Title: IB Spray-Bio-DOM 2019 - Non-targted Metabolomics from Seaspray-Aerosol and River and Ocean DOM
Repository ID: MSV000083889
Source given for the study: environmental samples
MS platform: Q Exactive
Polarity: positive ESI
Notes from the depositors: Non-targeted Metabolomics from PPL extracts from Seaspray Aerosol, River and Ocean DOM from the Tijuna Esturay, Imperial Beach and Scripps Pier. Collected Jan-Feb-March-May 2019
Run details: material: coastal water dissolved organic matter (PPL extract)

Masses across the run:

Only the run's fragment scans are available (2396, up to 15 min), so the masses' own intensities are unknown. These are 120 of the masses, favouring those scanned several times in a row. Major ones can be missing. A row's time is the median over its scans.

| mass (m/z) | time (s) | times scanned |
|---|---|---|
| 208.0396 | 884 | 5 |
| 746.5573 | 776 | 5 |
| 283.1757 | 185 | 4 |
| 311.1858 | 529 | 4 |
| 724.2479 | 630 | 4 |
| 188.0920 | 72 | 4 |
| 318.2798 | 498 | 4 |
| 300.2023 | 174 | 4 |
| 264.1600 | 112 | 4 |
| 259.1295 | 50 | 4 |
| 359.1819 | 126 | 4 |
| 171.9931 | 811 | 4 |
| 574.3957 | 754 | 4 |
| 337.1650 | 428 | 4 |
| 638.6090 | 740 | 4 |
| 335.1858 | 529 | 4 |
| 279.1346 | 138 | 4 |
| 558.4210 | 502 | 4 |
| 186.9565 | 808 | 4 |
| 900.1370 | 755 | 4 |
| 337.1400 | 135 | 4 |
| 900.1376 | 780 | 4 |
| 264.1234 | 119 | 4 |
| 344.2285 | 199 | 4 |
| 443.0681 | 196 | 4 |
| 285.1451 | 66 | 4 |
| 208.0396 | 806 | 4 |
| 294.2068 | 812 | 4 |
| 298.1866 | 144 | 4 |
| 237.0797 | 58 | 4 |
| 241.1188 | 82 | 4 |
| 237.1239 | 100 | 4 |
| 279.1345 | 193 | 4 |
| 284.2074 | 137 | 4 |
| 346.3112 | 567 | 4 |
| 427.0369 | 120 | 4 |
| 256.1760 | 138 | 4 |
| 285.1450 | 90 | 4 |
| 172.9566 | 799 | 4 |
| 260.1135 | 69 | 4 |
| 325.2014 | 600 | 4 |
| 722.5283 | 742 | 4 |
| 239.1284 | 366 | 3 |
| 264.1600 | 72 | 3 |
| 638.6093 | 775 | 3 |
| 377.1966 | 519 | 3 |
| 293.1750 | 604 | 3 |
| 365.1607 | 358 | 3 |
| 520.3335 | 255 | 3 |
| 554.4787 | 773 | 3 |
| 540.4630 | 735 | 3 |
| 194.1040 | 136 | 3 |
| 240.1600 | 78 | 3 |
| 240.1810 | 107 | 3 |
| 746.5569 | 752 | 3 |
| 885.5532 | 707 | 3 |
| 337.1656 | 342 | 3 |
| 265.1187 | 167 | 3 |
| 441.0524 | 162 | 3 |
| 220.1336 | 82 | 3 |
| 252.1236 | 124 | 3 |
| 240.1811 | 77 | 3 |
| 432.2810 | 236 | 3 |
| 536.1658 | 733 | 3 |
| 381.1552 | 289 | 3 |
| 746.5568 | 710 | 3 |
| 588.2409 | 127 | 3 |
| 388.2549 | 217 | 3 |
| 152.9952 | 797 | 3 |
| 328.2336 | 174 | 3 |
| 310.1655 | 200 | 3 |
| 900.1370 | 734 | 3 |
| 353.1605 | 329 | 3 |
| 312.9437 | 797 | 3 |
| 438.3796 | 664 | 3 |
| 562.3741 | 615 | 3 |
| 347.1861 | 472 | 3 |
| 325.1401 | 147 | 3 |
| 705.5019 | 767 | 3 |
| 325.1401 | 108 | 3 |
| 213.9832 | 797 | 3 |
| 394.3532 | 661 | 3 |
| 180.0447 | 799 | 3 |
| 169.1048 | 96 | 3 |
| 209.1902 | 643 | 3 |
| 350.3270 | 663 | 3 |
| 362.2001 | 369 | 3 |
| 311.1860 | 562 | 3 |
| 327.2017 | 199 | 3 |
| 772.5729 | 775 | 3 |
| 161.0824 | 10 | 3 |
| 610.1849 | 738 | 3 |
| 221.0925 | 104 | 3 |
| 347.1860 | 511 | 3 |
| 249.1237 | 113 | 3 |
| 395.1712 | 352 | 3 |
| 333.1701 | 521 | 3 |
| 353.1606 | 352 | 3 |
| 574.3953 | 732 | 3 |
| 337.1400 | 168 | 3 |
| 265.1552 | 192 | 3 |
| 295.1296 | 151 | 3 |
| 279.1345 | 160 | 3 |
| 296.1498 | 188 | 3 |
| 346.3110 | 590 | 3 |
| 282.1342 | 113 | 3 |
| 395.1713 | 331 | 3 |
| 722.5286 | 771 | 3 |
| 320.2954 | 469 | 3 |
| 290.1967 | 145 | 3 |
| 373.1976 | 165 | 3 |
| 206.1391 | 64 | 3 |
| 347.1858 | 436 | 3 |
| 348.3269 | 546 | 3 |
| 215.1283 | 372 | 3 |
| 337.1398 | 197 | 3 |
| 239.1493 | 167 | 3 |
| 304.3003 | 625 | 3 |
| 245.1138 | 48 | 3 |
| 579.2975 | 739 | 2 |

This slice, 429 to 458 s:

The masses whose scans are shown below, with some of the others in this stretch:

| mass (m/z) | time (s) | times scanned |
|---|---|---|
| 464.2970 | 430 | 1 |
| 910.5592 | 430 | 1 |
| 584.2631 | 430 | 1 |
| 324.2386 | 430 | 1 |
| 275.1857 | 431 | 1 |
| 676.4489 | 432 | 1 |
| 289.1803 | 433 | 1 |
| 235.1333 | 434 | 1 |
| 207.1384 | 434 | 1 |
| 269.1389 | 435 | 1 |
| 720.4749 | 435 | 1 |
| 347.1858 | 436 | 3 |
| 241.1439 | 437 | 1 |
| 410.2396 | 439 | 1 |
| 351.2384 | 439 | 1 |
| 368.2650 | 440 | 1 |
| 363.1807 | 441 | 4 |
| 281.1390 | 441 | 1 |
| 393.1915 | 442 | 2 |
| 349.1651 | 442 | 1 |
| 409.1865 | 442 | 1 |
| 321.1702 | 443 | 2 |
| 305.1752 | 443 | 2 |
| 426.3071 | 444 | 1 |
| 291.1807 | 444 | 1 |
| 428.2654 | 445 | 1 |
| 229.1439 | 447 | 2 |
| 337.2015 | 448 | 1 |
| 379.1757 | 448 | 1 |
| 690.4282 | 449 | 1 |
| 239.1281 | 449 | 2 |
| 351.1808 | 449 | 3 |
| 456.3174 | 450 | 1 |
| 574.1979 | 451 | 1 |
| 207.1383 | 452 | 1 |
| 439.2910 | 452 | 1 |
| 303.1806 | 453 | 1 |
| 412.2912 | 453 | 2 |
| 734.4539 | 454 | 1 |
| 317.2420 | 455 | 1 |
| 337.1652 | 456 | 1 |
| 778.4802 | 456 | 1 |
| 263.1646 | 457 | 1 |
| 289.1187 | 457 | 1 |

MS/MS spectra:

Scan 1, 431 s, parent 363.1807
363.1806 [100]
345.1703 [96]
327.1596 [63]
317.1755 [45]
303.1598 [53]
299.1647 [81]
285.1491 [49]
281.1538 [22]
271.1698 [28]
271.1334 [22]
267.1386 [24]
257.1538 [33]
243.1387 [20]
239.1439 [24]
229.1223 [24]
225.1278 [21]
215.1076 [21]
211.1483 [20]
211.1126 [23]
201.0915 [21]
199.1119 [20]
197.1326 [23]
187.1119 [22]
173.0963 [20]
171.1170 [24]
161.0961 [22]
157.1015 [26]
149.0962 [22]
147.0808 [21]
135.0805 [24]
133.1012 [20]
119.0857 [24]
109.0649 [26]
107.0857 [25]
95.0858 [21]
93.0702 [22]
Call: Likely formula C20H26O6 ([M+H]+, ion C20H27O6+).

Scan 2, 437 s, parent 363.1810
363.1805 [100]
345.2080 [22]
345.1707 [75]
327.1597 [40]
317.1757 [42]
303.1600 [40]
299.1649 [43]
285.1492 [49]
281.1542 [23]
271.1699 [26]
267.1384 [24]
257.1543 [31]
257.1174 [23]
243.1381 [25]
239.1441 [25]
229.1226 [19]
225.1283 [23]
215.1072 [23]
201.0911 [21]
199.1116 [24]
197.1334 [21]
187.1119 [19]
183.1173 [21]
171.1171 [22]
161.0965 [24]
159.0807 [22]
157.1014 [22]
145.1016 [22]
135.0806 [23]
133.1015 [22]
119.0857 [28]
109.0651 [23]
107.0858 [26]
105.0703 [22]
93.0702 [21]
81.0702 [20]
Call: Likely formula C20H26O6 ([M+H]+, ion C20H27O6+).

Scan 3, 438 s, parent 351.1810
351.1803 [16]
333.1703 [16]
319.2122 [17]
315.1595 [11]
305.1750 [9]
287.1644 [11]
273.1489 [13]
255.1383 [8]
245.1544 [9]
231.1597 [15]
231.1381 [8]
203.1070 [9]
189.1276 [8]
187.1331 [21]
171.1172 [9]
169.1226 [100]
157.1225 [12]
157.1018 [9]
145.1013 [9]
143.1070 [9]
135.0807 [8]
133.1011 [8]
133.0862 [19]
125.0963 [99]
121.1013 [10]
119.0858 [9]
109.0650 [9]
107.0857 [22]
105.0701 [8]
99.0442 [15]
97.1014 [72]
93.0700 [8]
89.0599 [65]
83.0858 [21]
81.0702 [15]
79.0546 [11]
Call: The ion is C19H27O6+.

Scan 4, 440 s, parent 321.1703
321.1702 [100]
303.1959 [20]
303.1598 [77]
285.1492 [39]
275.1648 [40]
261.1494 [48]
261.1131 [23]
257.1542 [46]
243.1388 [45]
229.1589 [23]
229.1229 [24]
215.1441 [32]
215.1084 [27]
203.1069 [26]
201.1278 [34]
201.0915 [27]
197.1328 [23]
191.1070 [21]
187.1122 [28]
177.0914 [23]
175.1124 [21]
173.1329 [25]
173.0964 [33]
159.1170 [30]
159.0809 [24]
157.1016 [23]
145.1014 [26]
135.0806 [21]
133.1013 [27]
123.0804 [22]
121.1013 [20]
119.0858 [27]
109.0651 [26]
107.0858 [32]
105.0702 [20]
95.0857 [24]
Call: The ion is C18H25O5+.

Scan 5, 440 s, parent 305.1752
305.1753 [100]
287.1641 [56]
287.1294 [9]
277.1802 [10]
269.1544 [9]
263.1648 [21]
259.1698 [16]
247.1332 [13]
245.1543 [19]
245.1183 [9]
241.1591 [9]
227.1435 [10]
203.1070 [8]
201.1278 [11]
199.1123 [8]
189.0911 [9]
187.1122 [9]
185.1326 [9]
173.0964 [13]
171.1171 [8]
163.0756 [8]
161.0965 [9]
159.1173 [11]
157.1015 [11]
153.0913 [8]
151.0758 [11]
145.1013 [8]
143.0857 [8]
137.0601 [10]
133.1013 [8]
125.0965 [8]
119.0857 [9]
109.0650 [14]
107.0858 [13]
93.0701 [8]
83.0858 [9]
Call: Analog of parthenolide (C=C1C(=O)OC2C1CCC(C)=CCCC1(C)OC21); mass difference +56.0262, +C3H4O. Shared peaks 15, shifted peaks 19. Ion C18H25O4+, neutral C18H24O4. Treat the relationship as a lead only.

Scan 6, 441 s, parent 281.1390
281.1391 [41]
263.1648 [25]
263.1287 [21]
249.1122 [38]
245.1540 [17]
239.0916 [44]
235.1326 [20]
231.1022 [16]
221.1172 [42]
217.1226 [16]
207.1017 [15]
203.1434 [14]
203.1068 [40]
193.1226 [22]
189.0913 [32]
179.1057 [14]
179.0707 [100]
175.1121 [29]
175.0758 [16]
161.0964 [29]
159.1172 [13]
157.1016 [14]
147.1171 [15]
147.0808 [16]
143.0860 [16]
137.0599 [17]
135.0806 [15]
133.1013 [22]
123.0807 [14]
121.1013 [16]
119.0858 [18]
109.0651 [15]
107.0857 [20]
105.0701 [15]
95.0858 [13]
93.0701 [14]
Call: Likely formula C15H20O5 ([M+H]+, ion C15H21O5+).

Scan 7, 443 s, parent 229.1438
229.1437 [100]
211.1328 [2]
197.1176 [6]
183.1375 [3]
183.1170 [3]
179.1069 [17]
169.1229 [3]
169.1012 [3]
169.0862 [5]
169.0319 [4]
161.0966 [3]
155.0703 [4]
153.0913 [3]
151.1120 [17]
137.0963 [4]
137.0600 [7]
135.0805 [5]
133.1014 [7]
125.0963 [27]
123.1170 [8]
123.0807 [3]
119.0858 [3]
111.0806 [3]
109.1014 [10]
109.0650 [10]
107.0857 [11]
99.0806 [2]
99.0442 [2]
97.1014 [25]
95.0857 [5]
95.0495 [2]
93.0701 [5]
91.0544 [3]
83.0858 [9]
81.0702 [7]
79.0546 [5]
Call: The ion is C12H21O4+.

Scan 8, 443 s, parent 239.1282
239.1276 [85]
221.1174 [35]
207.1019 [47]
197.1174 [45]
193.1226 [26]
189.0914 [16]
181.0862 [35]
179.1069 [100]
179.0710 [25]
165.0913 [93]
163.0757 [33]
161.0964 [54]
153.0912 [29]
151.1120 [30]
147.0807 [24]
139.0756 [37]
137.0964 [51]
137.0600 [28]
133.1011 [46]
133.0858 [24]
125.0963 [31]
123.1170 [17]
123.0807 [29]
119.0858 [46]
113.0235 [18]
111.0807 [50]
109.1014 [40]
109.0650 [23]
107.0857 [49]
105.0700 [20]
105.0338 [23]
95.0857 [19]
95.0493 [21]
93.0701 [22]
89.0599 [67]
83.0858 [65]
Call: Likely formula C13H18O4 ([M+H]+, ion C13H19O4+).

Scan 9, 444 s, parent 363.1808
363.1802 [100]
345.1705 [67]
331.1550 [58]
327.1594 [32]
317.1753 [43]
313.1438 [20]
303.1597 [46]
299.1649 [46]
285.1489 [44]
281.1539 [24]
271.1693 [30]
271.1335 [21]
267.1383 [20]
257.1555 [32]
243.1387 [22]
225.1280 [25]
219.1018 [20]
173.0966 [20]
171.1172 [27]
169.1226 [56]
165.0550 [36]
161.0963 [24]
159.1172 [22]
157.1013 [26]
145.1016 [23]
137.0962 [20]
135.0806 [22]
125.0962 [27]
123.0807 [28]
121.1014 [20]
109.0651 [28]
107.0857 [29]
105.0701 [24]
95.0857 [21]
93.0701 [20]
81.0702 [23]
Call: Likely formula C20H26O6 ([M+H]+, ion C20H27O6+).

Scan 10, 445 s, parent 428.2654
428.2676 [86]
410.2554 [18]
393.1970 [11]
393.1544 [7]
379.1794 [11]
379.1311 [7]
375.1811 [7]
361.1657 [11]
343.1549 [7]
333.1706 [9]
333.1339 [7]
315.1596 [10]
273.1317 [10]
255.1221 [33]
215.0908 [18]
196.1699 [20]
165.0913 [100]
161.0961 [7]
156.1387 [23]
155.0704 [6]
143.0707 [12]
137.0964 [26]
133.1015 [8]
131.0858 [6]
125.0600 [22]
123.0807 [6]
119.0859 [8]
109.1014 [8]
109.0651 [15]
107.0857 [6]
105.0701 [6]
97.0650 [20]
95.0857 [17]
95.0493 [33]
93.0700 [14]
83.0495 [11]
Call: Mass differences fit H2O to 410.2554. Ion formula probably C22H38NO7+.

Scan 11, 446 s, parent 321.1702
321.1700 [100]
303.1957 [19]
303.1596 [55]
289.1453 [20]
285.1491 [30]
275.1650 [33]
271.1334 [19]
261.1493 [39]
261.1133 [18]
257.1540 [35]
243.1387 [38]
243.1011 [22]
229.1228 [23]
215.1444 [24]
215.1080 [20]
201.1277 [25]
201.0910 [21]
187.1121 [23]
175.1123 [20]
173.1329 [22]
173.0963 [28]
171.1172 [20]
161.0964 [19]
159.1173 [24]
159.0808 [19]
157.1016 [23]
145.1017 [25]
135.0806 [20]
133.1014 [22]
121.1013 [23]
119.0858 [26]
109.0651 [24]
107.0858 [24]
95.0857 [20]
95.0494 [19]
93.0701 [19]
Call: Likely formula C18H24O5 ([M+H]+, ion C18H25O5+).

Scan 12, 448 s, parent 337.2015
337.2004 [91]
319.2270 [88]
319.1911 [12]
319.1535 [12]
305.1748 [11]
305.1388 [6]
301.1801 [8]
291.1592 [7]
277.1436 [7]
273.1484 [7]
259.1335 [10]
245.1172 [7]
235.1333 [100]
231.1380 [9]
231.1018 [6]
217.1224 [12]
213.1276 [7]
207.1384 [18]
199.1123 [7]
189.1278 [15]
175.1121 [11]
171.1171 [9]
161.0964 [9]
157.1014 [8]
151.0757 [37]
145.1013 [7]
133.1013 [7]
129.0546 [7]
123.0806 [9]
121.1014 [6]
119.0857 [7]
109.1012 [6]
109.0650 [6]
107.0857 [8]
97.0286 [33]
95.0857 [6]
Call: The ion is C19H29O5+.

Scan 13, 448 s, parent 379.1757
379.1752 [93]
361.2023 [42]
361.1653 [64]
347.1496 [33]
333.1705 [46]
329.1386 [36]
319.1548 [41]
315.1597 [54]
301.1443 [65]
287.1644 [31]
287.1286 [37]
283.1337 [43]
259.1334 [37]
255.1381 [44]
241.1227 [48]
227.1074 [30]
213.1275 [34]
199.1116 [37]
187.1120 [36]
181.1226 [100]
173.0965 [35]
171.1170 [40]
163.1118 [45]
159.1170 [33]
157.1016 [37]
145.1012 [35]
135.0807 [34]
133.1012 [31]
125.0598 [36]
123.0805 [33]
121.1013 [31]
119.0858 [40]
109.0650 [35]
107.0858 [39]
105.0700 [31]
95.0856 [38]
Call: Likely formula C20H26O7 ([M+H]+, ion C20H27O7+).

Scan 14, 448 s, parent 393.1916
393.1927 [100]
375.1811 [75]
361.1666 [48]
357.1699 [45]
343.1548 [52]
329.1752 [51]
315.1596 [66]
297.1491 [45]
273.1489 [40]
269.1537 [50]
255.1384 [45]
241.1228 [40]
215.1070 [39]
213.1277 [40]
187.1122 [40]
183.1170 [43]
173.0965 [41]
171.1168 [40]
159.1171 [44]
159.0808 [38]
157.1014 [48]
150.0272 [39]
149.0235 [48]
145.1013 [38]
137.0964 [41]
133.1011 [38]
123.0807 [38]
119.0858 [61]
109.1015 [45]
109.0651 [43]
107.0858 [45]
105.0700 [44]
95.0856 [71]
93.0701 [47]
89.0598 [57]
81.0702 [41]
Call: Likely formula C21H28O7 ([M+H]+, ion C21H29O7+).

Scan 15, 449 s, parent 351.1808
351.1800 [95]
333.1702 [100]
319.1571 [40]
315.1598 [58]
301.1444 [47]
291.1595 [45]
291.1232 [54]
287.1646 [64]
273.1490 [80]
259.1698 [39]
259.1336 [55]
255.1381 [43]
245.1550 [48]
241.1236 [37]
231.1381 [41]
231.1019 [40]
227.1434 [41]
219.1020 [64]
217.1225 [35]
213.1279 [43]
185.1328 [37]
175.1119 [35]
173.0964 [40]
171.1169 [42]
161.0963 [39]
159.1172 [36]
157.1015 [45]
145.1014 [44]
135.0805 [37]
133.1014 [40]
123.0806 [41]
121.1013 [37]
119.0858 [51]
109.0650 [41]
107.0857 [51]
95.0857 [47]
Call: Likely formula C19H26O6 ([M+H]+, ion C19H27O6+).

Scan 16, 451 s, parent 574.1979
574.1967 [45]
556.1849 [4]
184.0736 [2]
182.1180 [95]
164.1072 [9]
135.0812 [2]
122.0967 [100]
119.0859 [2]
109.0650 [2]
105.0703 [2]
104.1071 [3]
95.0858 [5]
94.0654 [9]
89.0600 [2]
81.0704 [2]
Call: Fragments with one fitting formula: 164.1072 C10H14NO+, 122.0967 C8H12N+, 95.0858 C7H11+, 94.0654 C6H8N+. Formula candidates: C21H36NO17+ 0.79; C34H28N3O6+ 0.17.

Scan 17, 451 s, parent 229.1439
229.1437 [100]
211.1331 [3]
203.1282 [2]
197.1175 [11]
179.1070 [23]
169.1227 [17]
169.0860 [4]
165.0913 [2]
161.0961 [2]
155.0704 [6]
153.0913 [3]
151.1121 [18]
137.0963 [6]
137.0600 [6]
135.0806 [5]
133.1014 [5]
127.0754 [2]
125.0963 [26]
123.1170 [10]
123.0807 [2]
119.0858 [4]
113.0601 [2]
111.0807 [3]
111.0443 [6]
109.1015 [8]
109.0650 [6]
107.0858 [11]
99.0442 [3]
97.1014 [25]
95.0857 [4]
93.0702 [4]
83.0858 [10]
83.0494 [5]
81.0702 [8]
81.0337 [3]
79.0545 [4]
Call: Likely formula C12H20O4 ([M+H]+, ion C12H21O4+).

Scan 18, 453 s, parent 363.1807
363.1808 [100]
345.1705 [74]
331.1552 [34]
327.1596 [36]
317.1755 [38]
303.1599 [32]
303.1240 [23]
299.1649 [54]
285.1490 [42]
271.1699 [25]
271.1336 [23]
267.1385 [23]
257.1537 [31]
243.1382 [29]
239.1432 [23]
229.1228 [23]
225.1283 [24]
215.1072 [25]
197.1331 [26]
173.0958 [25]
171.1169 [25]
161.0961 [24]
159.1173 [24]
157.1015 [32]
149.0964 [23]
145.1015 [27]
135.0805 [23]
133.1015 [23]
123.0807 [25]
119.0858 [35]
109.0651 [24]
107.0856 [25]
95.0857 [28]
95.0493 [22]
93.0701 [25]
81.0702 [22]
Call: Likely formula C20H26O6 ([M+H]+, ion C20H27O6+).

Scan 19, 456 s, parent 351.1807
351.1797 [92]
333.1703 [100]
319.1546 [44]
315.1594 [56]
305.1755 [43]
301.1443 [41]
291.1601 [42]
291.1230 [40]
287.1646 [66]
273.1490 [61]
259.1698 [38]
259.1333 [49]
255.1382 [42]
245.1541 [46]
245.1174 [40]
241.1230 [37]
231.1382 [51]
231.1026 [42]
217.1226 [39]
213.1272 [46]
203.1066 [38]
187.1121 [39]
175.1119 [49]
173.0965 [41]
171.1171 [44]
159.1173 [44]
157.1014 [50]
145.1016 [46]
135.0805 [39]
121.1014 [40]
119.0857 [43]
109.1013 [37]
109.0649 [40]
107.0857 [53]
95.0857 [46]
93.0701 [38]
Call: Likely formula C19H26O6 ([M+H]+, ion C19H27O6+).

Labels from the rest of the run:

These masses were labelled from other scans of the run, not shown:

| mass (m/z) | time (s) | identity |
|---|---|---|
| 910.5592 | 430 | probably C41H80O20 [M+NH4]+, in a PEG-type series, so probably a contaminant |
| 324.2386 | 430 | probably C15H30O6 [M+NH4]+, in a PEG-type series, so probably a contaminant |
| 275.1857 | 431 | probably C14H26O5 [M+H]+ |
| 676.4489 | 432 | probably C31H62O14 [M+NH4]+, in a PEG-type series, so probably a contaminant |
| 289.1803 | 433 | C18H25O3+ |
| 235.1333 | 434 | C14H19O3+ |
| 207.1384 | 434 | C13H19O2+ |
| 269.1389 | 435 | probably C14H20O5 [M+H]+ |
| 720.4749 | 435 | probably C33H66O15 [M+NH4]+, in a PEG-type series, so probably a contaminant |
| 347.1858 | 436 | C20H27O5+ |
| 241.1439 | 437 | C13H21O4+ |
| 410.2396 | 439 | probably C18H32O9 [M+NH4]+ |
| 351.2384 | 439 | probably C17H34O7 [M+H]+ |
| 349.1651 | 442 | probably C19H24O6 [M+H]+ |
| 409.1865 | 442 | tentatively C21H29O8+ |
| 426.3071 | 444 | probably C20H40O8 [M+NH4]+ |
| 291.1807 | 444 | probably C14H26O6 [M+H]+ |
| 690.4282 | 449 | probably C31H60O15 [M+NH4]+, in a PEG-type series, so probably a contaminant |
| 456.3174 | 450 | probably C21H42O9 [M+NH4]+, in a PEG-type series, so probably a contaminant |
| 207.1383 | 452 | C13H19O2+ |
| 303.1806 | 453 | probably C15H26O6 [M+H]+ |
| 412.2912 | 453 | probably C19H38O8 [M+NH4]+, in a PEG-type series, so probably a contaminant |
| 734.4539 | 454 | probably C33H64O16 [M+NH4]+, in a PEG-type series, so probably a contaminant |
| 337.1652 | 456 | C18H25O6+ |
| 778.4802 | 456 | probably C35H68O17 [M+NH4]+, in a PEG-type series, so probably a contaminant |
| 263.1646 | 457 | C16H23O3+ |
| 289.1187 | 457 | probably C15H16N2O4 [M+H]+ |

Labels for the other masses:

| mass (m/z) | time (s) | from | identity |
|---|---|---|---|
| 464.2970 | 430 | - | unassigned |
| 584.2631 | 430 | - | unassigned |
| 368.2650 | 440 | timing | probably [M+NH4]+ of the molecule that gives 351.2384 (C17H34O7) |
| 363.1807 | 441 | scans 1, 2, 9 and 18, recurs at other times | probably C20H26O6 [M+H]+ (perhaps background, or a peak's tail) |
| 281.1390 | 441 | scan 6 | probably C15H20O5 [M+H]+ |
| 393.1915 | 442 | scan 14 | probably C21H28O7 [M+H]+ |
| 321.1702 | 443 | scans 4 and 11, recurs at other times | probably C18H24O5 [M+H]+ (perhaps background, or a peak's tail) |
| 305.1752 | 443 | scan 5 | C18H25O4+ |
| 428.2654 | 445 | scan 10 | tentatively C22H38NO7+ |
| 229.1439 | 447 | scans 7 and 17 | probably C12H20O4 [M+H]+ |
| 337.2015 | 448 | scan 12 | C19H29O5+ |
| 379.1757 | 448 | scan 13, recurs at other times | probably C20H26O7 [M+H]+ (perhaps background, or a peak's tail) |
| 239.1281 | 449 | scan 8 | probably C13H18O4 [M+H]+ |
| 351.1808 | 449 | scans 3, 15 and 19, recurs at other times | probably C19H26O6 [M+H]+ (perhaps background, or a peak's tail) |
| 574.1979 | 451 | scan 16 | unassigned |
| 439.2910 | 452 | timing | probably [M+H]+ of the molecule that gives 456.3174 (C21H42O9), in a PEG-type series, so probably a contaminant |
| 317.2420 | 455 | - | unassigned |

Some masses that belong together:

- At 439 s, 2 masses probably come from one molecule, C17H34O7: 351.2384 [M+H]+ and 368.2650 [M+NH4]+.
- At 450 s, 2 masses probably come from one molecule, C21H42O9, in a PEG-type series, so probably a contaminant: 456.3174 [M+NH4]+ and 439.2910 [M+H]+.